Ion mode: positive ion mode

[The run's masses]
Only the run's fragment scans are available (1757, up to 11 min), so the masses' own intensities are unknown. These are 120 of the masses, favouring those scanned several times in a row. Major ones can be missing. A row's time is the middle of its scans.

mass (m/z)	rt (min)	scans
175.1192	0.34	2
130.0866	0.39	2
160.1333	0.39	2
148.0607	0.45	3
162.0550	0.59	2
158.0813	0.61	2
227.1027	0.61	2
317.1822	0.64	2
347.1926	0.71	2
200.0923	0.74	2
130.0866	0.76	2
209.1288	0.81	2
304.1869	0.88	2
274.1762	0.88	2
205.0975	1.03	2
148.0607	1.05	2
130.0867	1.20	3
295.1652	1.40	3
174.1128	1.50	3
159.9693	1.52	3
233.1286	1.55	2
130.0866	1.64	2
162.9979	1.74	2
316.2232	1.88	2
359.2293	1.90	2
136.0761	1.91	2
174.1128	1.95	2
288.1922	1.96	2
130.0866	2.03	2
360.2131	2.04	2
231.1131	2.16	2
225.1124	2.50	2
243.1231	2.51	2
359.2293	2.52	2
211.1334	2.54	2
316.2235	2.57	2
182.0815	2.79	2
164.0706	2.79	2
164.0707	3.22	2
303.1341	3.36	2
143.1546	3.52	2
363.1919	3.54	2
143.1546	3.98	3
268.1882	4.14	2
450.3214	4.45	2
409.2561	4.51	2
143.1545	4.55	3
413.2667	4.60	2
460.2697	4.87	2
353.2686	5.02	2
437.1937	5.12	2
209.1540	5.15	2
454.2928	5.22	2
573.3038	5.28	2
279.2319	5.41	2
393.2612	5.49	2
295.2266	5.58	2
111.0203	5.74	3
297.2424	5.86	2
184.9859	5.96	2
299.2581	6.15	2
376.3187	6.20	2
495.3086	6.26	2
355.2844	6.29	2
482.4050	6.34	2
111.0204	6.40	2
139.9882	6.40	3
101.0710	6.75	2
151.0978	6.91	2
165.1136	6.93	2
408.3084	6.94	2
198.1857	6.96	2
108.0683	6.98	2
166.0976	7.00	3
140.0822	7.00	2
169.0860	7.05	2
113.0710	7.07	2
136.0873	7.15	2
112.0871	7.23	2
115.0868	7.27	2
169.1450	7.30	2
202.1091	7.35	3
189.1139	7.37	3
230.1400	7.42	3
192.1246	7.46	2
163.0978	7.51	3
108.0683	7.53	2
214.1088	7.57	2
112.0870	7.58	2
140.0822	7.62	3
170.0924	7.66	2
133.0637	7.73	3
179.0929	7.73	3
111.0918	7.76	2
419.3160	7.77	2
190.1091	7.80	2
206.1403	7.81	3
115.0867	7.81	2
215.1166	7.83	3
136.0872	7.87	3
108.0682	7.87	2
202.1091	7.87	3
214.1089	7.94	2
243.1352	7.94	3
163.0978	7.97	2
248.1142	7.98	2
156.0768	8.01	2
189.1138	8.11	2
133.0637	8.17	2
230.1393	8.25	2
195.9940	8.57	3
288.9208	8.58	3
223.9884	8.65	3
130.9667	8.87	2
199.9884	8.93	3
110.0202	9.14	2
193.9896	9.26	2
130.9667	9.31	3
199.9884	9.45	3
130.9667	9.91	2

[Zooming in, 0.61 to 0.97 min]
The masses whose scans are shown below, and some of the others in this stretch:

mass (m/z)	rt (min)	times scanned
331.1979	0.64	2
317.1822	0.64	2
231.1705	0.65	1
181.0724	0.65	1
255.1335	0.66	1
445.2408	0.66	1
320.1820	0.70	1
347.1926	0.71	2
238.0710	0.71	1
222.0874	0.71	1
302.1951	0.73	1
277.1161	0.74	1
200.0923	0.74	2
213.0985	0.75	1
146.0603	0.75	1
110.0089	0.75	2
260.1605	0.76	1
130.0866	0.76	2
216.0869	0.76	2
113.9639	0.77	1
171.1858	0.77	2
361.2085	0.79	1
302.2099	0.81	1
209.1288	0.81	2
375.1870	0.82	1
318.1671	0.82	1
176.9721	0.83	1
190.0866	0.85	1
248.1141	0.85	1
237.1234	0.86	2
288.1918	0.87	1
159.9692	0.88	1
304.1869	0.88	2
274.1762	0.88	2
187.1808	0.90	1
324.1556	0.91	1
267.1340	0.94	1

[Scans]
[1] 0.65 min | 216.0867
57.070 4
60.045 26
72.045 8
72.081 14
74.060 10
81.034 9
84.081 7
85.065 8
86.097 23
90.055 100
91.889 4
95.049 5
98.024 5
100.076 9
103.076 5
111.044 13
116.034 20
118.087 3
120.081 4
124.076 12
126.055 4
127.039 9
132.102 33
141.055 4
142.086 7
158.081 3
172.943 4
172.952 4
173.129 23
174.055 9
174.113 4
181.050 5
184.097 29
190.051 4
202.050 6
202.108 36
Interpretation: Tentative composition C9H14NO5+.
Peak formulas, by exact mass:
- 181.050 = C9H9O4+ (H2O + NH3 lost)
- 142.086 = C7H12NO2+ (C2H2O3 lost)
- 132.102 = C6H14NO2+ (C3O3 lost)
- 127.039 = C6H7O3+ (C3H7NO2 lost)
- 124.076 = C7H10NO+ (C2H4O4 lost)
- 116.034 = C4H6NO3+
- 111.044 = C6H7O2+
- 103.076 = C5H11O2+
- 100.076 = C5H10NO+
- 98.024 = C4H4NO2+
- 95.049 = C6H7O+
- 90.055 = C3H8NO2+
- 86.097 = C5H12N+
- 85.065 = C5H9O+
- 84.081 = C5H10N+
- 81.034 = C5H5O+
- 74.060 = C3H8NO+
- 72.081 = C4H10N+
- 72.045 = C3H6NO+
- 60.045 = C2H6NO+
- 57.070 = C4H9+

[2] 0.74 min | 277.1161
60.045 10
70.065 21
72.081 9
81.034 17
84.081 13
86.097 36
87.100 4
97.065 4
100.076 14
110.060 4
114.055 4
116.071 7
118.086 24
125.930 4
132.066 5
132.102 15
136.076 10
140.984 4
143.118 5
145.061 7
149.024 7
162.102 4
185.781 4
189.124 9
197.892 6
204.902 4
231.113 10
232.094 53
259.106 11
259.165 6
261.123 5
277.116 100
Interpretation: Tentative composition C12H18N2NaO4+. This ion alone may not settle the call.
Peak formulas, by exact mass:
- 277.116 = precursor
- 259.106 = C12H16N2NaO3+ (H2O lost)
- 232.094 = C11H15NNaO3+ (CH3NO lost)
- 189.124 = C8H17N2O3+ (C4HNaO lost)
- 149.024 = C8H5O3+
- 145.061 = C5H9N2O3+
- 143.118 = C7H15N2O+
- 136.076 = C8H10NO+
- 132.102 = C6H14NO2+
- 132.066 = C5H10NO3+
- 118.086 = C5H12NO2+
- 116.071 = C5H10NO2+
- 114.055 = C5H8NO2+
- 110.060 = C6H8NO+
- 100.076 = C5H10NO+
- 97.065 = C6H9O+
- 86.097 = C5H12N+
- 84.081 = C5H10N+
- 81.034 = C5H5O+
- 72.081 = C4H10N+
- 70.065 = C4H8N+
- 60.045 = C2H6NO+

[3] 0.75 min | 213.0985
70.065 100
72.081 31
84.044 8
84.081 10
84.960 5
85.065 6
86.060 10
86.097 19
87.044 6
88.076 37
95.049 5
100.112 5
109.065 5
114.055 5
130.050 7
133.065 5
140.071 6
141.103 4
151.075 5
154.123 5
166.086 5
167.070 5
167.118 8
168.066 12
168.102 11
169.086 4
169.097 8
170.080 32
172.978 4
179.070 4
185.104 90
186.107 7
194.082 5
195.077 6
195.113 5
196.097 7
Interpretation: Tentative composition C8H13N4O3+.
Peak formulas, by exact mass:
- 185.104 = C7H13N4O2+ (CO lost)
- 170.080 = C6H10N4O2+•
- 141.103 = C7H13N2O+ (CN2O2 lost)
- 140.071 = C7H10NO2+ (CH3N3O lost)
- 130.050 = C5H8NO3+ (C3H5N3 lost)
- 114.055 = C5H8NO2+ (C3H5N3O lost)
- 95.049 = C6H7O+
- 88.076 = C4H10NO+
- 87.044 = C4H7O2+
- 86.097 = C5H12N+
- 86.060 = C4H8NO+
- 85.065 = C5H9O+
- 84.081 = C5H10N+
- 84.044 = C4H6NO+
- 72.081 = C4H10N+
- 70.065 = C4H8N+

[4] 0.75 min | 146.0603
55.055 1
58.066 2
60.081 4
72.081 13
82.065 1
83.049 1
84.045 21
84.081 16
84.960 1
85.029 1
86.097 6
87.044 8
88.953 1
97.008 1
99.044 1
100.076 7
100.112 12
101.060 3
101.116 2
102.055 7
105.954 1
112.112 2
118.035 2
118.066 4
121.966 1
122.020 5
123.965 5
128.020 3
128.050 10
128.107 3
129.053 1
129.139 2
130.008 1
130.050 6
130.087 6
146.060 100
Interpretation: Composition C9H8NO+; not identified further. This scan alone may not settle the call.

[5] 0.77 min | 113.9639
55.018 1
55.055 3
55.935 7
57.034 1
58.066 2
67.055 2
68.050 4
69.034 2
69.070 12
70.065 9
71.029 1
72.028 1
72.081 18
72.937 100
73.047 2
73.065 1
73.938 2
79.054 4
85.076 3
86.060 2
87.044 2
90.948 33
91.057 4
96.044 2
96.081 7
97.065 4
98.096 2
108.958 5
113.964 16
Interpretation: Reads as iron adduct ion (FeC2H4NO+).

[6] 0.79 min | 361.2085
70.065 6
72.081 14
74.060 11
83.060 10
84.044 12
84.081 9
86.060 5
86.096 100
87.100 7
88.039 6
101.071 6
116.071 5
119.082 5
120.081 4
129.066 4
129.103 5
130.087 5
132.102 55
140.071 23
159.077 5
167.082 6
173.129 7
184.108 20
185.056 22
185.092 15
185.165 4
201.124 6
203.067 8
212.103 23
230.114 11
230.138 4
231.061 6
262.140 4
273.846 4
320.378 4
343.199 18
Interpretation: Tentatively Gln-Thr-Leu, CC(C)CC(NC(=O)C(NC(=O)C(N)CCC(N)=O)C(C)O)C(=O)O or a related isomer (C15H28N4O6, [M+H]+).
Structure candidates for C15H28N4O6 [M+H]+, most likely first:
- Gln-Thr-Leu, CC(C)CC(NC(=O)C(NC(=O)C(N)CCC(N)=O)C(C)O)C(=O)O 0.30
- Gln-Thr-Ile, CCC(C)C(NC(=O)C(NC(=O)C(N)CCC(N)=O)C(C)O)C(=O)O 0.11
- none of these 0.59
Peak formulas, by exact mass:
- 343.199 = C15H27N4O5+ (H2O lost)
- 262.140 = C10H20N3O5+ (C5H9NO lost)
- 231.061 = C8H11N2O6+
- 230.138 = C11H20NO4+
- 230.114 = C9H16N3O4+
- 212.103 = C9H14N3O3+
- 203.067 = C7H11N2O5+
- 201.124 = C9H17N2O3+
- 185.165 = C10H21N2O+
- 185.092 = C8H13N2O3+
- 185.056 = C7H9N2O4+
- 184.108 = C8H14N3O2+
- 173.129 = C8H17N2O2+
- 167.082 = C8H11N2O2+
- 159.077 = C6H11N2O3+
- 140.071 = C7H10NO2+
- 132.102 = C6H14NO2+
- 130.087 = C6H12NO2+
- 129.103 = C6H13N2O+
- 129.066 = C5H9N2O2+
- 119.082 = C4H11N2O2+
- 116.071 = C5H10NO2+
- 101.071 = C4H9N2O+
- 88.039 = C3H6NO2+
- 86.096 = C5H12N+
- 86.060 = C4H8NO+
- 84.081 = C5H10N+
- 84.044 = C4H6NO+
- 83.060 = C4H7N2+
- 74.060 = C3H8NO+
- 72.081 = C4H10N+
- 70.065 = C4H8N+

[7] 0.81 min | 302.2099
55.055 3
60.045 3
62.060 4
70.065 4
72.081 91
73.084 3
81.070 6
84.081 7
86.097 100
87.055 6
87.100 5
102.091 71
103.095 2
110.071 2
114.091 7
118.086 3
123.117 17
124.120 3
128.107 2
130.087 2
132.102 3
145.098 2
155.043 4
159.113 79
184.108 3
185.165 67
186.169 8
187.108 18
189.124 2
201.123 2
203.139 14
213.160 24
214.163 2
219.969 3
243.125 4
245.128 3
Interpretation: Low-mass fragments fit 123.117 C9H15+, 114.091 C6H12NO+, 102.091 C5H12NO+, 87.055 C3H7N2O+, 86.097 C5H12N+, 84.081 C5H10N+, 81.070 C6H9+, 72.081 C4H10N+. Possible markers: 86.097 (leucine or isoleucine immonium).

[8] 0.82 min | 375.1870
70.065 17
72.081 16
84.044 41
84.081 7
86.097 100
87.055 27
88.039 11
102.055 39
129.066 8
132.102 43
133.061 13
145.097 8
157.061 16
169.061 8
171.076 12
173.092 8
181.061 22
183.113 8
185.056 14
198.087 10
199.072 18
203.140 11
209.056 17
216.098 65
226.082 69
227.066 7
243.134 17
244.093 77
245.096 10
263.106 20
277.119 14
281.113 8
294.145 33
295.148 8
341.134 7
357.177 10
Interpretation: Tentatively Asn-Glu-Ile, CCC(C)C(NC(=O)C(CCC(=O)O)NC(=O)C(N)CC(N)=O)C(=O)O or a related isomer (C15H26N4O7, [M+H]+).
Structure candidates for C15H26N4O7 [M+H]+, most likely first:
- Asn-Glu-Ile, CCC(C)C(NC(=O)C(CCC(=O)O)NC(=O)C(N)CC(N)=O)C(=O)O 0.34
- Asn-Glu-Leu, CC(C)CC(NC(=O)C(CCC(=O)O)NC(=O)C(N)CC(N)=O)C(=O)O 0.03
- none of these 0.63
Peak formulas, by exact mass:
- 357.177 = C15H25N4O6+ (H2O lost)
- 294.145 = C14H20N3O4+
- 281.113 = C13H17N2O5+
- 277.119 = C14H17N2O4+
- 244.093 = C9H14N3O5+
- 243.134 = C11H19N2O4+
- 227.066 = C9H11N2O5+
- 226.082 = C9H12N3O4+
- 216.098 = C8H14N3O4+
- 203.140 = C9H19N2O3+
- 199.072 = C8H11N2O4+
- 198.087 = C8H12N3O3+
- 185.056 = C7H9N2O4+
- 183.113 = C9H15N2O2+
- 181.061 = C8H9N2O3+
- 173.092 = C7H13N2O3+
- 171.076 = C7H11N2O3+
- 169.061 = C7H9N2O3+
- 157.061 = C6H9N2O3+
- 145.097 = C6H13N2O2+
- 133.061 = C4H9N2O3+
- 132.102 = C6H14NO2+
- 129.066 = C5H9N2O2+
- 102.055 = C4H8NO2+
- 88.039 = C3H6NO2+
- 87.055 = C3H7N2O+
- 86.097 = C5H12N+
- 84.081 = C5H10N+
- 84.044 = C4H6NO+
- 72.081 = C4H10N+
- 70.065 = C4H8N+

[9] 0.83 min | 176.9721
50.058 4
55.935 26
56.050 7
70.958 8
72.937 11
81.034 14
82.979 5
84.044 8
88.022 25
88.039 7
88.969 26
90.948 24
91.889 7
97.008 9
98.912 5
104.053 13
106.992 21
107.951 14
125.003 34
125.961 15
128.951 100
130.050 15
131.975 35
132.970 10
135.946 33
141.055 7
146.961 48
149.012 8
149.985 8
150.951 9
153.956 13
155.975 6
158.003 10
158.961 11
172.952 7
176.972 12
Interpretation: Likely inorganic or metal-containing ion.

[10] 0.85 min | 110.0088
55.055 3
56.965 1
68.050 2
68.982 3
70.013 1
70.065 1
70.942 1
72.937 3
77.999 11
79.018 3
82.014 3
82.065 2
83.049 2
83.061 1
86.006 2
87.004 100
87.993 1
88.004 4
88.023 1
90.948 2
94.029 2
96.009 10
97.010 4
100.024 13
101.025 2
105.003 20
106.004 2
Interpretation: Reads as magnesium adduct ion (MgC3H4NO2+).

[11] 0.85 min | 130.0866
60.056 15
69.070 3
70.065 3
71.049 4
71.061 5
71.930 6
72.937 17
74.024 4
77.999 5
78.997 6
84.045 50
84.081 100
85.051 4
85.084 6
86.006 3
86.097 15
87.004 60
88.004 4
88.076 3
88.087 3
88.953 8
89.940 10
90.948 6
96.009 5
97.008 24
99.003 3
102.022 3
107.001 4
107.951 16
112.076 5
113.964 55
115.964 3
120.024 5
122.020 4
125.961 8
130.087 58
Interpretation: C6H12NO2+; most likely C6H11NO2 as [M+H]+. No structure assigned.
Peak formulas, by exact mass:
- 130.087 = precursor
- 112.076 = C6H10NO+ (H2O lost)
- 86.097 = C5H12N+ (CO2 lost)
- 84.081 = C5H10N+ (CH2O2 lost)
- 84.045 = C4H6NO+ (C2H6O lost)
- 74.024 = C2H4NO2+ (C4H8 lost)
- 71.049 = C4H7O+ (C2H5NO lost)

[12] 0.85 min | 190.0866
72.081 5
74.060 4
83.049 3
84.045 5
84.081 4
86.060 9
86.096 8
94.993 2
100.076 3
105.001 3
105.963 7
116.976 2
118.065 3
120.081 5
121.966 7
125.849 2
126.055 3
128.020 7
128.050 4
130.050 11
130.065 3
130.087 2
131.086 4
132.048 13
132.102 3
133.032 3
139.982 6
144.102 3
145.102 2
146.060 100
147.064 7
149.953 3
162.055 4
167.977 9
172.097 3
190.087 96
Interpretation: Tentative composition C11H12NO2+.
Peak formulas, by exact mass:
- 190.087 = precursor
- 146.060 = C9H8NO+ (C2H4O lost)
- 131.086 = C10H11+ (CHNO2 lost)
- 128.050 = C9H6N+ (C2H6O2 lost)
- 120.081 = C8H10N+ (C3H2O2 lost)
- 86.060 = C4H8NO+
- 84.045 = C4H6NO+
- 74.060 = C3H8NO+

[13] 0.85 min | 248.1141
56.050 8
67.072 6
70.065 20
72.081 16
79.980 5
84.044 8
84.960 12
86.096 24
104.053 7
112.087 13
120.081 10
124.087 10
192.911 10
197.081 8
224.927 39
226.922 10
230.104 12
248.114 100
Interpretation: Tentative composition C11H14N5O2+. This scan alone may not settle the call.

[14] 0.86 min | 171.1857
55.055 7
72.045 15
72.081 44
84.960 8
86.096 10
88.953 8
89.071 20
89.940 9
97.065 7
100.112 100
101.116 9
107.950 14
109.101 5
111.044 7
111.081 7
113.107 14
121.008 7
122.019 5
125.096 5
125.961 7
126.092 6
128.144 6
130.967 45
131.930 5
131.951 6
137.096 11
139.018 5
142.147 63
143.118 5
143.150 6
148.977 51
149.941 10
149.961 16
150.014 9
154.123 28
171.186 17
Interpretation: C10H23N2+; most likely C10H22N2 as [M+H]+. No structure assigned.
Peak formulas, by exact mass:
- 171.186 = precursor
- 128.144 = C8H18N+ (C2H5N lost)
- 113.107 = C6H13N2+ (C4H10 lost)
- 100.112 = C6H14N+ (C4H9N lost)
- 86.096 = C5H12N+ (C5H11N lost)
- 72.081 = C4H10N+ (C6H13N lost)
- 55.055 = C4H7+

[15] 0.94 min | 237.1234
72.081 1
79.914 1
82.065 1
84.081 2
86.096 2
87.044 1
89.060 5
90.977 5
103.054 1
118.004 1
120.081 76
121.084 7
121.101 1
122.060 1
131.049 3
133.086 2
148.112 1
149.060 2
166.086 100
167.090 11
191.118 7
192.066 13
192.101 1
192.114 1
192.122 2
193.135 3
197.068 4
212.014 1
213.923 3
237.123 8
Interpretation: Composition C12H17N2O3+; not identified further. Class: Carboxylic acids and derivatives.
Structure candidates for C12H16N2O3 [M+H]+, most likely first:
- Ala-phe, CC(N)C(=O)NC(Cc1ccccc1)C(=O)O 0.29
- 2-(ethylcarbamoylamino)-3-phenylpropanoic acid, CCNC(=O)NC(Cc1ccccc1)C(=O)O 0.08
- beta-Ala-Phe, NCCC(=O)NC(Cc1ccccc1)C(=O)O 0.03
- none of these 0.60
Peak formulas, by exact mass:
- 237.123 = precursor
- 192.066 = C10H10NO3+ (C2H7N lost)
- 191.118 = C11H15N2O+ (CH2O2 lost)
- 166.086 = C9H12NO2+ (C3H5NO lost)
- 120.081 = C8H10N+

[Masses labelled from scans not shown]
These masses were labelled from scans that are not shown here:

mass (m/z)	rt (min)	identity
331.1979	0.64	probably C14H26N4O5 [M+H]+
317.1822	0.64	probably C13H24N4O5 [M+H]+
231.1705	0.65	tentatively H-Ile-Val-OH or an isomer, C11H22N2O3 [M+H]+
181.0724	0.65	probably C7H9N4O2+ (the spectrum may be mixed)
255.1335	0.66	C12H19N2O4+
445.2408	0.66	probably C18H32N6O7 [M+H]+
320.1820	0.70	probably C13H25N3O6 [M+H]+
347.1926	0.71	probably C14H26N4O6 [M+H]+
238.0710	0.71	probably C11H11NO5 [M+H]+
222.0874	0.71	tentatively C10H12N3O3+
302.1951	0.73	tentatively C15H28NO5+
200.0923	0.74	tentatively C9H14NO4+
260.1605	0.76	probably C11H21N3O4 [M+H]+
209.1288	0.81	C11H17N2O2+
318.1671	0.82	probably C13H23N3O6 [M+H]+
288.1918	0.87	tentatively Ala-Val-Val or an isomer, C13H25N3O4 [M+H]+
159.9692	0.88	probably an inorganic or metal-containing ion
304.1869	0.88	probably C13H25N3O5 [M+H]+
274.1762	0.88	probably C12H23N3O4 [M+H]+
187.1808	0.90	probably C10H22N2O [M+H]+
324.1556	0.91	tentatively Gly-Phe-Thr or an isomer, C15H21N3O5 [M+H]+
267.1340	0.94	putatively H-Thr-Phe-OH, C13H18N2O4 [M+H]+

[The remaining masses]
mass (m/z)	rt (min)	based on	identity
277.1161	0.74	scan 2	tentatively C12H18N2NaO4+
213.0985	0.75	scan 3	tentatively C8H13N4O3+
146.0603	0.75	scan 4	probably C9H8NO+
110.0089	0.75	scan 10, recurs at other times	probably a magnesium adduct ion (perhaps background, or a peak's tail)
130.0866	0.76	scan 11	probably C6H11NO2 [M+H]+
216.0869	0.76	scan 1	tentatively C9H14NO5+
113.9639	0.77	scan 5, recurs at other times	probably an iron adduct ion (perhaps background, or a peak's tail)
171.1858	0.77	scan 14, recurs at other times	probably C10H22N2 [M+H]+ (perhaps background, or a peak's tail)
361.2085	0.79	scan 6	tentatively Gln-Thr-Leu or an isomer, C15H28N4O6 [M+H]+
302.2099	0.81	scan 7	unassigned
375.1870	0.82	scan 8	tentatively Asn-Glu-Ile or an isomer, C15H26N4O7 [M+H]+
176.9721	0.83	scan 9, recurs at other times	probably an inorganic or metal-containing ion (perhaps background, or a peak's tail)
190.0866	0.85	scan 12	tentatively C11H12NO2+
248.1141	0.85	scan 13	tentatively C11H14N5O2+
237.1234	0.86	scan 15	C12H17N2O3+